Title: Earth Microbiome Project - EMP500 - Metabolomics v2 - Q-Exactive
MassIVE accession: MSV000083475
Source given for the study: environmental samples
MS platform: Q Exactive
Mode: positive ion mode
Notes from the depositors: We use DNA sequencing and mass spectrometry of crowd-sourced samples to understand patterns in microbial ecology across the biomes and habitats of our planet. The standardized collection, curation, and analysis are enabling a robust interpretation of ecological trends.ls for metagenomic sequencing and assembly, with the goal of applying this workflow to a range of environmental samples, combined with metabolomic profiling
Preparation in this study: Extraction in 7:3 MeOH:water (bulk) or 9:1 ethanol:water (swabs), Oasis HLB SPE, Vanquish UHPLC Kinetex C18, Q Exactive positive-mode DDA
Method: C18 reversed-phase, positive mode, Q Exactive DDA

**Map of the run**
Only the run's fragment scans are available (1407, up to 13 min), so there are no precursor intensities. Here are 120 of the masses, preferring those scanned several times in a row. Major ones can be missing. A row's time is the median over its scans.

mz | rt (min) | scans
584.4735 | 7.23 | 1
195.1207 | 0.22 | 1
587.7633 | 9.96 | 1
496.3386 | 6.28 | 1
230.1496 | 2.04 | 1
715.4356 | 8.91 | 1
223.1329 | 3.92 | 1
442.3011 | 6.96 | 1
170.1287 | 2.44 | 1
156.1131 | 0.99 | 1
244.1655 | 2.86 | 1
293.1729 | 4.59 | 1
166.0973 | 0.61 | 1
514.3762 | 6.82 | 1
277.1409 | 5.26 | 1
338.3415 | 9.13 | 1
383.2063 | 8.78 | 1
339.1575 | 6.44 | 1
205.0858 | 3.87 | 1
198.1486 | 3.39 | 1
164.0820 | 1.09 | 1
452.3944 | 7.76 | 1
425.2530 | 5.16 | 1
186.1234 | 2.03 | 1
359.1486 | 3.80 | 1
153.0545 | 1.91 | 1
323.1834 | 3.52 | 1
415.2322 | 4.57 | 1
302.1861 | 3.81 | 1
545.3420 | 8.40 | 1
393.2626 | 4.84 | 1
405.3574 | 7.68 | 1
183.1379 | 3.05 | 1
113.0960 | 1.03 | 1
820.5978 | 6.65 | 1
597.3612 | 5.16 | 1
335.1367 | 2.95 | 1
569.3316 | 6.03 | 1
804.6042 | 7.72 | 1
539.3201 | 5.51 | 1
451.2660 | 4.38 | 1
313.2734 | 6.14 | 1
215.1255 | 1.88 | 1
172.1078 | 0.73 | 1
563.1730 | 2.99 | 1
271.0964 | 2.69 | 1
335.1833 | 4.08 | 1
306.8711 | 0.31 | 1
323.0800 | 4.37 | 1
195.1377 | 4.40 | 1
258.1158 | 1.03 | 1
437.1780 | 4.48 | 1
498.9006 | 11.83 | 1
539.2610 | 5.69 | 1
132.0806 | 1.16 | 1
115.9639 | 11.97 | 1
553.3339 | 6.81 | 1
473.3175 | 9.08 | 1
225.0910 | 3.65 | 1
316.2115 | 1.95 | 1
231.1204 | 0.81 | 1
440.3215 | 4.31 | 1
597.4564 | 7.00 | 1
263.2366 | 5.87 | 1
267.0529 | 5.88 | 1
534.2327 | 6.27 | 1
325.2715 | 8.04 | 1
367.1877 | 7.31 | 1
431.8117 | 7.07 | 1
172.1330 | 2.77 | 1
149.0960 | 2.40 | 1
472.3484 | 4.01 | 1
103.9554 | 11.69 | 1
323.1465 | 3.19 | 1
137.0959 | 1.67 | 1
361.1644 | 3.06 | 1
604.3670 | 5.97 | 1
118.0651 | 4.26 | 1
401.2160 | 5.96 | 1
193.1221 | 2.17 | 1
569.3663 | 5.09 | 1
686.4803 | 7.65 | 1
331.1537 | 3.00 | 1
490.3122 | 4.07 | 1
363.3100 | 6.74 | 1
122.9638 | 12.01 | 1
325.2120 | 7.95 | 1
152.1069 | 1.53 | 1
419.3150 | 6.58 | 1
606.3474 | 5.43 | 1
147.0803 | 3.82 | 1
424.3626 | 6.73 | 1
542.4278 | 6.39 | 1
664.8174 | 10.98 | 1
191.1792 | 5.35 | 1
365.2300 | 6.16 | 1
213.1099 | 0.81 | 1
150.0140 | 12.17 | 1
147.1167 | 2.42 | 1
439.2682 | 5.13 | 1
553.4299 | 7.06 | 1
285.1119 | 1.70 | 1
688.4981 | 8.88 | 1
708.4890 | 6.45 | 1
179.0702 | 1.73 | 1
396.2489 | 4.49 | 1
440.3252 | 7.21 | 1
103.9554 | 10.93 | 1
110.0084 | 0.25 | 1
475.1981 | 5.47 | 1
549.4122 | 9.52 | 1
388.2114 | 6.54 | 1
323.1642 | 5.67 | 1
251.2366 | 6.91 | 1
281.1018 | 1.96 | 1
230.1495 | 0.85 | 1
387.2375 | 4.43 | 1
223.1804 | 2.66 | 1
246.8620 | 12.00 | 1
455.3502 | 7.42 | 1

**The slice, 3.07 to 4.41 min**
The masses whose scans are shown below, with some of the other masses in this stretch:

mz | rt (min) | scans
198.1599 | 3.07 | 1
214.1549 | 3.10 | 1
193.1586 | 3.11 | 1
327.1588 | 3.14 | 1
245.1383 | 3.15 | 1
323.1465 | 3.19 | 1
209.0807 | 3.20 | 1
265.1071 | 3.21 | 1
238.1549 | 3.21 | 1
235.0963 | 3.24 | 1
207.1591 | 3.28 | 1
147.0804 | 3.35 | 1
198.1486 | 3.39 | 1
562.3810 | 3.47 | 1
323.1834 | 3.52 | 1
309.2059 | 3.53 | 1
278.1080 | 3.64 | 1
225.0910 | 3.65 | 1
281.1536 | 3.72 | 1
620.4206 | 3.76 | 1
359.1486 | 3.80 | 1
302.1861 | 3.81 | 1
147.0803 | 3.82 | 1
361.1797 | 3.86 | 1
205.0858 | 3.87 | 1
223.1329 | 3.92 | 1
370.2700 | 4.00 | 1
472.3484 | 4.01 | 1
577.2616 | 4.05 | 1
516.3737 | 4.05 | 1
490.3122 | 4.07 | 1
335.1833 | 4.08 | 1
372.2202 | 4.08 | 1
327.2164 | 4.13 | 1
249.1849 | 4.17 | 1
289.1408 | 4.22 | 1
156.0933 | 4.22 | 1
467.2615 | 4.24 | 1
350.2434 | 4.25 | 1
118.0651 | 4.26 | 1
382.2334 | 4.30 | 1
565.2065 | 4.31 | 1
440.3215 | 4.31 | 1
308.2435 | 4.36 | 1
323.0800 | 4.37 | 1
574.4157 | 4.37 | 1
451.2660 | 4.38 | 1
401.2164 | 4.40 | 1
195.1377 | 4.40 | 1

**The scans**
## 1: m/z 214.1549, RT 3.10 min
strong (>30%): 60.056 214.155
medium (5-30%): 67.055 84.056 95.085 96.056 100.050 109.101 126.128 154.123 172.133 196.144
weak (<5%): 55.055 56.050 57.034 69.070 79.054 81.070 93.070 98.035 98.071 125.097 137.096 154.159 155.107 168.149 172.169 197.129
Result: Ion C10H20N3O2+, likely [M+H]+ of C10H19N3O2; structure open.
Annotated peaks:
- 55.055 C4H7+
- 56.050 C3H6N+
- 57.034 C3H5O+
- 67.055 C5H7+
- 69.070 C5H9+
- 79.054 C6H7+
- 81.070 C6H9+
- 84.056 C3H6N3+
- 93.070 C7H9+
- 95.085 C7H11+
- 96.056 C4H6N3+
- 98.035 C3H4N3O+
- 98.071 C4H8N3+
- 100.050 C3H6N3O+
- 109.101 C8H13+
- 125.097 C8H13O+ (loss of C2H7N3O)
- 126.128 C8H16N+ (loss of C2H4N2O2)
- 137.096 C9H13O+ (loss of CH7N3O)
- 154.123 C9H16NO+ (loss of CH4N2O)
- 155.107 C9H15O2+ (loss of CH5N3)
- 168.149 C9H18N3+ (loss of CH2O2)
- 172.133 C9H18NO2+ (loss of CH2N2)
- 196.144 C10H18N3O+ (loss of H2O)
- 197.129 C10H17N2O2+ (loss of NH3)
- 214.155 C10H20N3O2+ precursor

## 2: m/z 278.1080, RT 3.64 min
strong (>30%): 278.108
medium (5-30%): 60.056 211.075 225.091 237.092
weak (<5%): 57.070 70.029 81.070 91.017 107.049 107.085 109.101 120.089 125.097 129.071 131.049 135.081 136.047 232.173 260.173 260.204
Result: Ion formula probably C13H18NaO5+. What was isolated is the M+1 isotope of that ion.

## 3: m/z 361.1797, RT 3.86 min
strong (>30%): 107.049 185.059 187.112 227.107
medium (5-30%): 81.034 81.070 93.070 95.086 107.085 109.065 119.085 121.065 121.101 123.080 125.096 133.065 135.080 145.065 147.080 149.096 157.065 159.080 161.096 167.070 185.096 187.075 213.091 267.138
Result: Ranked ion formulas (unconfirmed): C24H25O3+, score 0.89. Under C24H25O3+: fragment formulas: 267.138 C18H19O2+, 227.107 C15H15O2+, 213.091 C14H13O2+, 187.112 C13H15O+, 187.075 C12H11O2+, 185.096 C13H13O+, 185.059 C12H9O2+, 167.070 C9H11O3+, 161.096 C11H13O+, 159.080 C11H11O+, 157.065 C11H9O+, 149.096 C10H13O+, 147.080 C10H11O+, 145.065 C10H9O+, 135.080 C9H11O+, 133.065 C9H9O+, 125.096 C8H13O+, 123.080 C8H11O+, 121.101 C9H13+, 121.065 C8H9O+, 119.085 C9H11+, 109.065 C7H9O+, 107.085 C8H11+, 107.049 C7H7O+, 95.086 C7H11+, 93.070 C7H9+, 81.070 C6H9+, 81.034 C5H5O+.

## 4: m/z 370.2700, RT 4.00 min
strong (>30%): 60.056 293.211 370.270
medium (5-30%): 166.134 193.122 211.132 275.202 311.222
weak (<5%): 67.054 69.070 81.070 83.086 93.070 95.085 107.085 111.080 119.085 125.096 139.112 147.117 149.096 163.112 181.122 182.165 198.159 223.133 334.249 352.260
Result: Ion C19H36N3O4+; neutral C19H35N3O4, RDBE 4; structure open.
Annotated peaks:
- 83.086 C6H11+
- 166.134 C9H16N3+
- 193.122 C12H17O2+
- 211.132 C12H19O3+
- 293.211 C18H29O3+ (loss of CH7N3O)
- 311.222 C18H31O4+ (loss of CH5N3)
- 352.260 C19H34N3O3+ (loss of H2O)
- 370.270 C19H36N3O4+ precursor

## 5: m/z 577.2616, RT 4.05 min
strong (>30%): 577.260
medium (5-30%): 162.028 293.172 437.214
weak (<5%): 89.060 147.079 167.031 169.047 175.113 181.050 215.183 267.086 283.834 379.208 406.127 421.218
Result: Ion formula probably C28H42NaO11+.
Annotated peaks:
- 89.060 C4H9O2+
- 147.079 C8H12NaO+
- 162.028 C7H7NaO3+•
- 167.031 C6H8NaO4+
- 169.047 C6H10NaO4+
- 181.050 C9H9O4+
- 267.086 C13H15O6+
- 293.172 C15H26NaO4+
- 379.208 C19H32NaO6+
- 437.214 C21H34NaO8+
- 577.260 C28H42NaO11+ precursor

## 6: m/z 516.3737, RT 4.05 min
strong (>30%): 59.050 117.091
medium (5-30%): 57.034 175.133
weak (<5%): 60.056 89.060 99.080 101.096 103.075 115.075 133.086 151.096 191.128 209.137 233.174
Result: Ion C24H54NO10+, likely [M+NH4]+ of C24H50O10; structure open. Class: Organooxygen compounds.
Chance of each structure for C24H50O10 [M+NH4]+:
- CC(CO)OCC(C)OCC(C)OCC(C)OCC(C)OCC(C)OCCOCCOCCO (in silico): 0.10
- CC(O)COC(C)COC(C)COC(C)COC(C)COC(C)COC(C)COC(CO)CO (in silico): 0.05
- none of these: 0.85
Annotated peaks:
- 57.034 C3H5O+
- 59.050 C3H7O+
- 89.060 C4H9O2+
- 117.091 C6H13O2+
- 133.086 C6H13O3+
- 175.133 C9H19O3+
- 233.174 C12H25O4+

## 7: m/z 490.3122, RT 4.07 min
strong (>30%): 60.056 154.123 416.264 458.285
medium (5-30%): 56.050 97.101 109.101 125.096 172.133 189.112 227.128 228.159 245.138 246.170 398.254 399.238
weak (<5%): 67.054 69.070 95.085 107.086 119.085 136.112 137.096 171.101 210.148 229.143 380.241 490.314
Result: Ion C23H44N3O8+, likely [M+H]+ of C23H43N3O8; structure open.
Annotated peaks:
- 56.050 C3H6N+
- 67.054 C5H7+
- 97.101 C7H13+
- 109.101 C8H13+
- 125.096 C8H13O+
- 154.123 C9H16NO+
- 172.133 C9H18NO2+
- 189.112 C9H17O4+
- 227.128 C12H19O4+
- 228.159 C12H22NO3+
- 245.138 C12H21O5+
- 246.170 C12H24NO4+
- 398.254 C21H36NO6+ (loss of C2H8N2O2)
- 399.238 C21H35O7+ (loss of C2H9N3O)
- 416.264 C21H38NO7+ (loss of C2H6N2O)
- 458.285 C22H40N3O7+ (loss of CH4O)
- 490.314 C23H44N3O8+ precursor

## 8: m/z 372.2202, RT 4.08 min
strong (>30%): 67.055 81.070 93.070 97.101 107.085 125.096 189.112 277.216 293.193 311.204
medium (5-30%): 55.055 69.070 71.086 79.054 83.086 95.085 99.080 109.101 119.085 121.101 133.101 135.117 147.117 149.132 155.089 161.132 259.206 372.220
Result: Level 4: C19H33NO4S | [M+H]+.
Annotated peaks:
- 55.055 C4H7+
- 67.055 C5H7+
- 69.070 C5H9+
- 71.086 C5H11+
- 79.054 C6H7+
- 81.070 C6H9+
- 83.086 C6H11+
- 93.070 C7H9+
- 95.085 C7H11+
- 97.101 C7H13+
- 99.080 C6H11O+
- 107.085 C8H11+
- 109.101 C8H13+
- 119.085 C9H11+
- 121.101 C9H13+
- 125.096 C8H13O+
- 133.101 C10H13+
- 135.117 C10H15+
- 147.117 C11H15+
- 149.132 C11H17+
- 155.089 C9H15S+
- 161.132 C12H17+
- 189.112 C9H17O4+
- 259.206 C18H27O+
- 277.216 C18H29O2+ (loss of CH5NO2S)
- 293.193 C18H29OS+ (loss of CH5NO3)
- 311.204 C18H31O2S+ (loss of CH3NO2)
- 372.220 C19H34NO4S+ precursor

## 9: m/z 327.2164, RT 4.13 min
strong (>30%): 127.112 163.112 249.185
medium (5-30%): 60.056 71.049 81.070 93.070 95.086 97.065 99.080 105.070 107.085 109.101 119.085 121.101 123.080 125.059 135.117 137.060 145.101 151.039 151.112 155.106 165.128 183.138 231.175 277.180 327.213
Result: Composition C18H31O5+; not identified further.
Annotated peaks:
- 71.049 C4H7O+
- 81.070 C6H9+
- 93.070 C7H9+
- 95.086 C7H11+
- 97.065 C6H9O+
- 99.080 C6H11O+
- 105.070 C8H9+
- 107.085 C8H11+
- 109.101 C8H13+
- 119.085 C9H11+
- 121.101 C9H13+
- 123.080 C8H11O+
- 125.059 C7H9O2+
- 127.112 C8H15O+
- 135.117 C10H15+
- 137.060 C8H9O2+
- 145.101 C11H13+
- 151.039 C8H7O3+
- 151.112 C10H15O+
- 155.106 C9H15O2+
- 163.112 C11H15O+
- 165.128 C11H17O+
- 183.138 C11H19O2+
- 231.175 C16H23O+
- 249.185 C16H25O2+ (loss of C2H6O3)
- 277.180 C17H25O3+
- 327.213 C18H31O5+ precursor

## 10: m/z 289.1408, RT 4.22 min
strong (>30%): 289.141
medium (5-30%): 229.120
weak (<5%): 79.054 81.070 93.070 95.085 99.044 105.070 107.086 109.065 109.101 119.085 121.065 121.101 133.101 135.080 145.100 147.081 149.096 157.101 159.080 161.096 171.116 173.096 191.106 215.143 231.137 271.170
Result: Ion C15H22NaO4+, likely [M+Na]+ of C15H22O4; structure open.
Chance of each structure for C15H22O4 [M+Na]+:
- CC(=O)C=CC12OC1(C)CCC(OC(C)=O)C2(C)C: 0.16
- CC(=O)C=CC12OC1(C)C(OC(C)=O)CCC2(C)C: 0.04
- CC(=O)OC1CCC2(C)CC3C=CC2(OO3)C1(C)C: 0.03
- none of these: 0.77
Annotated peaks:
- 79.054 C6H7+
- 81.070 C6H9+
- 93.070 C7H9+
- 95.085 C7H11+
- 99.044 C5H7O2+
- 105.070 C8H9+
- 107.086 C8H11+
- 109.065 C7H9O+
- 109.101 C8H13+
- 119.085 C9H11+
- 121.065 C8H9O+
- 121.101 C9H13+
- 133.101 C10H13+
- 135.080 C9H11O+
- 145.100 C11H13+
- 147.081 C10H11O+
- 149.096 C10H13O+
- 157.101 C12H13+
- 159.080 C11H11O+
- 161.096 C11H13O+
- 171.116 C13H15+
- 173.096 C12H13O+
- 191.106 C12H15O2+ (loss of C3H7NaO2)
- 215.143 C15H19O+
- 229.120 C13H18NaO2+ (loss of C2H4O2)
- 289.141 C15H22NaO4+ precursor

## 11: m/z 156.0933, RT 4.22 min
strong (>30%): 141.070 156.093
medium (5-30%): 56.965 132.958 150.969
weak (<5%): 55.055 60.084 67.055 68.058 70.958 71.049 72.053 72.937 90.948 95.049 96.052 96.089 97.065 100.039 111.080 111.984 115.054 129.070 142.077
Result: By mass alone: 141.070 C11H9+, 129.070 C10H9+.

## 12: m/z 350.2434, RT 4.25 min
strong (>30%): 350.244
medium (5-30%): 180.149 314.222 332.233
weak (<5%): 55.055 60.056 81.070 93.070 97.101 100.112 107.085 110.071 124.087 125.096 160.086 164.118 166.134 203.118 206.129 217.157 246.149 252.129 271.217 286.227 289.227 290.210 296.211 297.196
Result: Ion C19H32N3O3+, likely [M+H]+ of C19H31N3O3; structure open.
Annotated peaks:
- 100.112 C6H14N+
- 110.071 C5H8N3+
- 125.096 C8H13O+
- 160.086 C9H10N3+
- 164.118 C9H14N3+
- 166.134 C9H16N3+
- 180.149 C10H18N3+
- 203.118 C12H15N2O+
- 206.129 C11H16N3O+
- 246.149 C15H20NO2+
- 286.227 C18H28N3+ (loss of CH2O2 + H2O)
- 289.227 C18H29N2O+ (loss of CH3NO2)
- 296.211 C19H26N3+ (loss of 3 H2O)
- 314.222 C19H28N3O+ (loss of 2 H2O)
- 332.233 C19H30N3O2+ (loss of H2O)
- 350.244 C19H32N3O3+ precursor

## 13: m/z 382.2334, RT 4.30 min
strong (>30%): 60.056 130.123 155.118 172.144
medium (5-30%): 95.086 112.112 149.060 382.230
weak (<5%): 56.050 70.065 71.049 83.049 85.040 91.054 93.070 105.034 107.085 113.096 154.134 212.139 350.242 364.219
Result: Formula only (level 4): C19H31N3O5, [M+H]+.
Annotated peaks:
- 95.086 C7H11+
- 112.112 C7H14N+
- 130.123 C7H16NO+
- 149.060 C9H9O2+
- 155.118 C8H15N2O+
- 172.144 C8H18N3O+
- 382.230 C19H32N3O5+ precursor

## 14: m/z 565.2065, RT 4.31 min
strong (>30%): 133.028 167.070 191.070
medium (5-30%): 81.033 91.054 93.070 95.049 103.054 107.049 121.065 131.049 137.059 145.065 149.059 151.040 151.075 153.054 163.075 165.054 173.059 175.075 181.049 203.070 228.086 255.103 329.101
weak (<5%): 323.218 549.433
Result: Composition C31H33O10+; not identified further.
Annotated peaks:
- 81.033 C5H5O+
- 91.054 C7H7+
- 93.070 C7H9+
- 95.049 C6H7O+
- 103.054 C8H7+
- 107.049 C7H7O+
- 121.065 C8H9O+
- 131.049 C9H7O+
- 133.028 C8H5O2+
- 137.059 C8H9O2+
- 145.065 C10H9O+
- 149.059 C9H9O2+
- 151.040 C8H7O3+
- 151.075 C9H11O2+
- 153.054 C8H9O3+
- 163.075 C10H11O2+
- 165.054 C9H9O3+
- 167.070 C9H11O3+
- 173.059 C11H9O2+
- 175.075 C11H11O2+
- 181.049 C9H9O4+
- 191.070 C11H11O3+
- 203.070 C12H11O3+
- 329.101 C18H17O6+

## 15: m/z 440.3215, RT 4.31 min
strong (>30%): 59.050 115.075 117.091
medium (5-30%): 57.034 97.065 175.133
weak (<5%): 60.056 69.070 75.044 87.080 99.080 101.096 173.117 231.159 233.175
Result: Ion C21H46NO8+, likely [M+NH4]+ of C21H42O8; structure open. Class: Organooxygen compounds.
Chance of each structure for C21H42O8 [M+NH4]+:
- CC(O)COC(C)COC(C)COC(C)COC(C)COC(C)COCC1CO1 (in silico): 0.10
- CC(=O)COC(C)COC(C)COC(C)COC(C)COC(C)COC(C)CO (in silico): 0.03
- none of these: 0.87
Annotated peaks:
- 57.034 C3H5O+
- 59.050 C3H7O+
- 97.065 C6H9O+
- 115.075 C6H11O2+
- 117.091 C6H13O2+
- 175.133 C9H19O3+

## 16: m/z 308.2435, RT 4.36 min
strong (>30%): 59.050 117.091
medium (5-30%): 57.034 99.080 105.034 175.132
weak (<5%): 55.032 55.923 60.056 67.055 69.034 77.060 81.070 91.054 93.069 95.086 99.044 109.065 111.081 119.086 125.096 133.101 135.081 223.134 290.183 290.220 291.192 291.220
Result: Ion formula probably C15H34NO5+.
Annotated peaks:
- 57.034 C3H5O+
- 59.050 C3H7O+
- 99.080 C6H11O+
- 105.034 C7H5O+
- 117.091 C6H13O2+
- 175.132 C9H19O3+

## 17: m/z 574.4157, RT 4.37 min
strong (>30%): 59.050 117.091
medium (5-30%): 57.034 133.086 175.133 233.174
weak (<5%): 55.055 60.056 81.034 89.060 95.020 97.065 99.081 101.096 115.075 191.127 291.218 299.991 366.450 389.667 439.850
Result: Ion C27H60NO11+, likely [M+NH4]+ of C27H56O11; structure open.
Chance of each structure for C27H56O11 [M+NH4]+:
- CC(CO)OCC(C)OCC(C)OCC(C)OCC(C)OCC(C)OCC(C)OCCOCCOCCO (in silico): 0.11
- CC(O)COC(C)COC(C)COC(C)COC(C)COC(C)COC(C)COC(C)COC(CO)CO (in silico): 0.06
- none of these: 0.83
Annotated peaks:
- 57.034 C3H5O+
- 59.050 C3H7O+
- 117.091 C6H13O2+
- 133.086 C6H13O3+
- 175.133 C9H19O3+
- 233.174 C12H25O4+

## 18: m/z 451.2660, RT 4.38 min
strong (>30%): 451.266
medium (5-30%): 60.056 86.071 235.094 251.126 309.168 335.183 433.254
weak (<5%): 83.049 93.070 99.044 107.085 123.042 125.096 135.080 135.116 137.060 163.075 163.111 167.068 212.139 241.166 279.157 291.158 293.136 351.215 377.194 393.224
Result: Ion C23H40NaO7+, likely [M+Na]+ of C23H40O7; structure open. A better scan would help confirm this.
Annotated peaks:
- 83.049 C5H7O+
- 93.070 C7H9+
- 99.044 C5H7O2+
- 107.085 C8H11+
- 123.042 C5H8NaO2+
- 125.096 C8H13O+
- 135.080 C9H11O+
- 135.116 C10H15+
- 137.060 C8H9O2+
- 163.075 C10H11O2+
- 163.111 C11H15O+
- 167.068 C7H12NaO3+
- 235.094 C11H16NaO4+
- 251.126 C12H20NaO4+
- 279.157 C14H24NaO4+
- 293.136 C14H22NaO5+
- 309.168 C15H26NaO5+
- 335.183 C17H28NaO5+
- 351.215 C18H32NaO5+
- 377.194 C19H30NaO6+ (loss of C4H10O)
- 393.224 C20H34NaO6+ (loss of C3H6O)
- 451.266 C23H40NaO7+ precursor

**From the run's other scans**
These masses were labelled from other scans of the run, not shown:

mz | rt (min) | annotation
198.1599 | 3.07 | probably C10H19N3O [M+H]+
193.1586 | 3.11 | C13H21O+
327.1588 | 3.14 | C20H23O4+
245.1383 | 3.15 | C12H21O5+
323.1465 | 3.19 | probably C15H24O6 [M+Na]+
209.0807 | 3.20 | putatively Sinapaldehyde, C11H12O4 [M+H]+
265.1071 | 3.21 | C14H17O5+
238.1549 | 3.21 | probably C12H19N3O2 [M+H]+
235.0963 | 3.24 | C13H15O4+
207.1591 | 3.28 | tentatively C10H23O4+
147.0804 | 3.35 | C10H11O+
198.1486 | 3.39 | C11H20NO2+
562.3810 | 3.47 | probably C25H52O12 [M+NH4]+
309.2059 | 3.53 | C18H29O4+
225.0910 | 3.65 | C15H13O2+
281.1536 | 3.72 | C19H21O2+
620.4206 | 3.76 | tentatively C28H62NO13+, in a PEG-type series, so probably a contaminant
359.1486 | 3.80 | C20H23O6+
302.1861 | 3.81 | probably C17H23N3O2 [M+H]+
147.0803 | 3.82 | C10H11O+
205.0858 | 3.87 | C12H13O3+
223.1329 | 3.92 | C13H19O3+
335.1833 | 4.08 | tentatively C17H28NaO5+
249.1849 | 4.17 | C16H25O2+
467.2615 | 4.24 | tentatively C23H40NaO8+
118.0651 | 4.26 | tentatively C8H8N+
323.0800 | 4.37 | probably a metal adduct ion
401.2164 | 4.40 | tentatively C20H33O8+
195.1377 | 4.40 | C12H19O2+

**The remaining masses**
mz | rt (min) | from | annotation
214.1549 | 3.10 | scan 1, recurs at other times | probably C10H19N3O2 [M+H]+ (perhaps background, or a peak's tail)
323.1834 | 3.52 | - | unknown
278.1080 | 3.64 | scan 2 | perhaps an isotope peak of C13H18NaO5+
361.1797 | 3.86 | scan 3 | unknown
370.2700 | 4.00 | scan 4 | C19H36N3O4+
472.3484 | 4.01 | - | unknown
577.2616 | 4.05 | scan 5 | tentatively C28H42NaO11+
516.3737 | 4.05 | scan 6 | probably C24H50O10 [M+NH4]+
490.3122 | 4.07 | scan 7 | probably C23H43N3O8 [M+H]+
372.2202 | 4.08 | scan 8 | probably C19H33NO4S [M+H]+
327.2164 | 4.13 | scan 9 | C18H31O5+
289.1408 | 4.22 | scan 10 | probably C15H22O4 [M+Na]+
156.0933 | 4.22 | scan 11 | unknown
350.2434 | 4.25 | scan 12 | probably C19H31N3O3 [M+H]+
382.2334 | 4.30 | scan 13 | probably C19H31N3O5 [M+H]+
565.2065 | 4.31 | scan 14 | C31H33O10+
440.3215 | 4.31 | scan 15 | probably C21H42O8 [M+NH4]+
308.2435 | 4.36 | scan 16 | tentatively C15H34NO5+
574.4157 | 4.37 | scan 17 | probably C27H56O11 [M+NH4]+
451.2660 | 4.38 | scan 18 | probably C23H40O7 [M+Na]+